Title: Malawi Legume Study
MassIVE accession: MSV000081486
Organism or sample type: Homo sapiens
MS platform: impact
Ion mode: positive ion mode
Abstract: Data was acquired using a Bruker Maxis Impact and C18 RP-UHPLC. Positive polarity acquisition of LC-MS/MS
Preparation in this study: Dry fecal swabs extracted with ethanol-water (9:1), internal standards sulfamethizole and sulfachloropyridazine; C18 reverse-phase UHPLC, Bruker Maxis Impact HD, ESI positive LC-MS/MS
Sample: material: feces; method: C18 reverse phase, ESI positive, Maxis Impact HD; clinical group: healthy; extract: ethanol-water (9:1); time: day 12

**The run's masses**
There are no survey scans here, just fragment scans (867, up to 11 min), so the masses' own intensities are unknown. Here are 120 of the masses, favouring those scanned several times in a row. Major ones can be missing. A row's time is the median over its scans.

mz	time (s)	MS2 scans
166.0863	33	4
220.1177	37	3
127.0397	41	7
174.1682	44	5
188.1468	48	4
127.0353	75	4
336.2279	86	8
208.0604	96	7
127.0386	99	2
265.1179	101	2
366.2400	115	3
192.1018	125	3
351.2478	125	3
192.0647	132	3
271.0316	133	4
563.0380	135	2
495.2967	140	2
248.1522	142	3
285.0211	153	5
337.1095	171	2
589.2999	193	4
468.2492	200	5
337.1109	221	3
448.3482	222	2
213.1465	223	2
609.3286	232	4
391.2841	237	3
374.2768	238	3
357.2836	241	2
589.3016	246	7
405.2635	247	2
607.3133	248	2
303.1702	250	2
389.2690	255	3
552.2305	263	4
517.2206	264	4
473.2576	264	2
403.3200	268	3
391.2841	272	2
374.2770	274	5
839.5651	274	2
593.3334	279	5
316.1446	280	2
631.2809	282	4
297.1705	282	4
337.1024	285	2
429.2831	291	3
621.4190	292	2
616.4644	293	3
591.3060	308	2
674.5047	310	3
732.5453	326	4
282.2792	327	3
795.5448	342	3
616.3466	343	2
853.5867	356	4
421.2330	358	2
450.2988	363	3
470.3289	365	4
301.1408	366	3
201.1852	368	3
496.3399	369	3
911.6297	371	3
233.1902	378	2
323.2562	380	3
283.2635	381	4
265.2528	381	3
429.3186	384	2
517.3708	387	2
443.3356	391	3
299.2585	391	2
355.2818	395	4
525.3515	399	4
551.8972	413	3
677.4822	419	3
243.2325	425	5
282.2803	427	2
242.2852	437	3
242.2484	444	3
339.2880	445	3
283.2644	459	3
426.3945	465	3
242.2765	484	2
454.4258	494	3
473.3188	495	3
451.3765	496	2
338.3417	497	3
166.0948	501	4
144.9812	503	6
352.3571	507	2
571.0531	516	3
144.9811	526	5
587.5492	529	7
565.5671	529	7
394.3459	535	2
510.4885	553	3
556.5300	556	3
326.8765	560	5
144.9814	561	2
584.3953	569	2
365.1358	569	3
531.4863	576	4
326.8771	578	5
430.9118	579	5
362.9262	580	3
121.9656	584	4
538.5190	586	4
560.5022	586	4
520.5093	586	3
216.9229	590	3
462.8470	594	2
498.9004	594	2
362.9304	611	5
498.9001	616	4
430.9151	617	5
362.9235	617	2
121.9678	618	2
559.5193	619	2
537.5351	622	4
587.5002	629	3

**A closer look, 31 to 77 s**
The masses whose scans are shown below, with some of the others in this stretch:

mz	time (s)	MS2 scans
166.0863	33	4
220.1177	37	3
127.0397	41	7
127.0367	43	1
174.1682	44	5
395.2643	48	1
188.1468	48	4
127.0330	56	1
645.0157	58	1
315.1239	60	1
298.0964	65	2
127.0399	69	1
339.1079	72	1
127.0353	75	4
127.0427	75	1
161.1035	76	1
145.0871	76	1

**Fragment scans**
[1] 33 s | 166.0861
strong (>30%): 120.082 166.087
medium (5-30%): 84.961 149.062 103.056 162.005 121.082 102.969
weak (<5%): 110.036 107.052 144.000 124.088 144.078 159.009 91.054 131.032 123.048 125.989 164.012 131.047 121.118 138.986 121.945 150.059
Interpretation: Neutral losses: CH2O2 to 120.082. Likely Phenylalanine, NC(Cc1ccccc1)C(=O)O (C9H11NO2, [M+H]+). (p = 0.88). Likely class: Carboxylic acids and derivatives. A better scan would help confirm this.
Ranked candidates for C9H11NO2 [M+H]+:
- Phenylalanine, NC(Cc1ccccc1)C(=O)O (0.88)
- none of these (0.12)

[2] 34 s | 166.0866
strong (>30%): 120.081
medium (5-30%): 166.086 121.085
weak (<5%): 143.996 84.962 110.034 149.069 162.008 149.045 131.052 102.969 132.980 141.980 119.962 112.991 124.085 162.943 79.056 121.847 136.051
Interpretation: Neutral losses: CH2O2 to 120.081. Likely Phenylalanine, NC(Cc1ccccc1)C(=O)O (C9H11NO2, [M+H]+). A better scan would help confirm this. (p = 0.81).
Ranked candidates for C9H11NO2 [M+H]+:
- Phenylalanine, NC(Cc1ccccc1)C(=O)O (0.81)
- none of these (0.19)

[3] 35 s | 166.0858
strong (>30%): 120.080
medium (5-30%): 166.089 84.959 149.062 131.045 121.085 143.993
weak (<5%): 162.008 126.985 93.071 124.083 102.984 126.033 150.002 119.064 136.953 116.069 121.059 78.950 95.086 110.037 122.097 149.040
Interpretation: Neutral losses: CH2O2 to 120.080. Likely formula C9H11NO2 ([M+H]+, ion C9H12NO2+). A better scan would help confirm this. (p = 0.79).
Ranked candidates:
- Cinnamic acid, O=C(O)C=Cc1ccccc1 as [M+NH4]+ (0.11)
- Phenylalanine, NC(Cc1ccccc1)C(=O)O as [M+H]+ (0.05)
- none of these (0.84)

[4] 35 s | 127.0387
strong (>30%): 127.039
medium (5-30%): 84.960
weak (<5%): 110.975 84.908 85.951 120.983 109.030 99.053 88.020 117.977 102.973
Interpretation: Ion formula probably C6H7O3+. A better scan would help confirm this.

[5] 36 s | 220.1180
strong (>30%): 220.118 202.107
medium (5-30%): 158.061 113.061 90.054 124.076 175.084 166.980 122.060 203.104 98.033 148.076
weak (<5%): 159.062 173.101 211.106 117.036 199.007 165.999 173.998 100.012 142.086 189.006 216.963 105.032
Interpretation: Neutral losses: H2O to 202.107. Fragment formulas: 202.107 C9H16NO4+, 113.061 C6H9O2+, 90.054 C3H8NO2+. Likely formula C9H17NO5 ([M+H]+, ion C9H18NO5+). (p = 0.78).
Ranked candidates for C9H17NO5 [M+H]+:
- pantothenic acid, CC(C)(CO)C(O)C(=O)NCCC(=O)O (0.33)
- OCC1C(O)C(O)C2CC(O)C(O)CN12 (0.04)
- Hyacinthacine c4, CC1C(O)C(O)C2C(O)C(O)C(CO)N12 (0.03)
- none of these (0.60)

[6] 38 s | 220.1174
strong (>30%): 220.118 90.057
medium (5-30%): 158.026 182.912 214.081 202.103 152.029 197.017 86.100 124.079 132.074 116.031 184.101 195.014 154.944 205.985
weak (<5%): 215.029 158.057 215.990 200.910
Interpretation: Ion formula probably C9H18NO5+.

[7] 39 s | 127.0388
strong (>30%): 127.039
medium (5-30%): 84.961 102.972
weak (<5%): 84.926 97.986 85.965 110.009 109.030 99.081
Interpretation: Reads as inorganic or metal-containing ion. (p = 0.80)

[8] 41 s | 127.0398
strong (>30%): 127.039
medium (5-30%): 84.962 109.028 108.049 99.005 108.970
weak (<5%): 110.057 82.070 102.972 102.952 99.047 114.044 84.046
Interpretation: Neutral losses: H2O to 109.028. Ion formula probably C6H7O3+. A better scan would help confirm this.

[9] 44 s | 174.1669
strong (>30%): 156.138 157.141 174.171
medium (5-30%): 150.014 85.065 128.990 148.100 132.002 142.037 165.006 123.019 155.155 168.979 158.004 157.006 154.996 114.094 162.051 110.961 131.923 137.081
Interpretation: Neutral losses: NH3 to 157.141.

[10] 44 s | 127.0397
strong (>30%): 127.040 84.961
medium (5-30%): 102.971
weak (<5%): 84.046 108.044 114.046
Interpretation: Ion formula probably C6H7O3+. A better scan would help confirm this.

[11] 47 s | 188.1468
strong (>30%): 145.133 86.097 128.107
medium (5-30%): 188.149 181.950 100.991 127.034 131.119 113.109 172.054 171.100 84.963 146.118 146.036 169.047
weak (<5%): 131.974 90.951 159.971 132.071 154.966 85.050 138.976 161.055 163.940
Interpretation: Small ions: 86.097 C5H12N+. Commonly read as 86.097 (leucine or isoleucine immonium), though other structures fit.

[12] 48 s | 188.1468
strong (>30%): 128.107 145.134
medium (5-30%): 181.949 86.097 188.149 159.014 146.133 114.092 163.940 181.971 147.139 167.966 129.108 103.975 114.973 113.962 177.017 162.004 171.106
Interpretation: Small ions: 86.097 C5H12N+. Commonly read as 86.097 (leucine or isoleucine immonium), though other structures fit.

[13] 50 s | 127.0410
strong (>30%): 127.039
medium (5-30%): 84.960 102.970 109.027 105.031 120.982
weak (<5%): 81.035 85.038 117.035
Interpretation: Reads as inorganic or metal-containing ion. (p = 0.80)

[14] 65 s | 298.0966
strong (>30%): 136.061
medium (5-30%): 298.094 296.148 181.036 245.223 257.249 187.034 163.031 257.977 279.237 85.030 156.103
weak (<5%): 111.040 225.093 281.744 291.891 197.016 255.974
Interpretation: [M+H]+ of C11H15N5O3S; best candidate, uncertain: 5'-methylthioadenosine, CSCC1OC(n2cnc3c(N)ncnc32)C(O)C1O. A better scan would help confirm this. (p = 0.51).
Ranked candidates for C11H15N5O3S [M+H]+:
- 5'-methylthioadenosine, CSCC1OC(n2cnc3c(N)ncnc32)C(O)C1O (0.51)
- CSC1C(O)C(CO)OC1n1cnc2c(N)ncnc21 (0.04)
- none of these (0.45)

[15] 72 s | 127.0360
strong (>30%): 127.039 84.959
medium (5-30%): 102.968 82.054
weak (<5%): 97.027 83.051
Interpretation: Reads as inorganic or metal-containing ion. A better scan would help confirm this. (p = 0.73)

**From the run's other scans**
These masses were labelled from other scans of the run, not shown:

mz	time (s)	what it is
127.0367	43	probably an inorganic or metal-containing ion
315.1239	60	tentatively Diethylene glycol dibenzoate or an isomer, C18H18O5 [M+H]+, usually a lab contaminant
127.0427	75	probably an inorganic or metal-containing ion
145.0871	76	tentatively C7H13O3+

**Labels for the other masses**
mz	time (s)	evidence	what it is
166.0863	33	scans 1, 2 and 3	likely Phenylalanine, C9H11NO2 [M+H]+
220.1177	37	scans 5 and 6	probably C9H17NO5 [M+H]+
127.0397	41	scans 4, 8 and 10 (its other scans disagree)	tentatively C6H7O3+
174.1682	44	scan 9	unknown
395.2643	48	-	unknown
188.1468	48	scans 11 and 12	unknown
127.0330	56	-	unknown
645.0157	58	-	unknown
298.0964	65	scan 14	tentatively 5'-methylthioadenosine, C11H15N5O3S [M+H]+
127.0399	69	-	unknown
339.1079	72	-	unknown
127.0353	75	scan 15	probably an inorganic or metal-containing ion
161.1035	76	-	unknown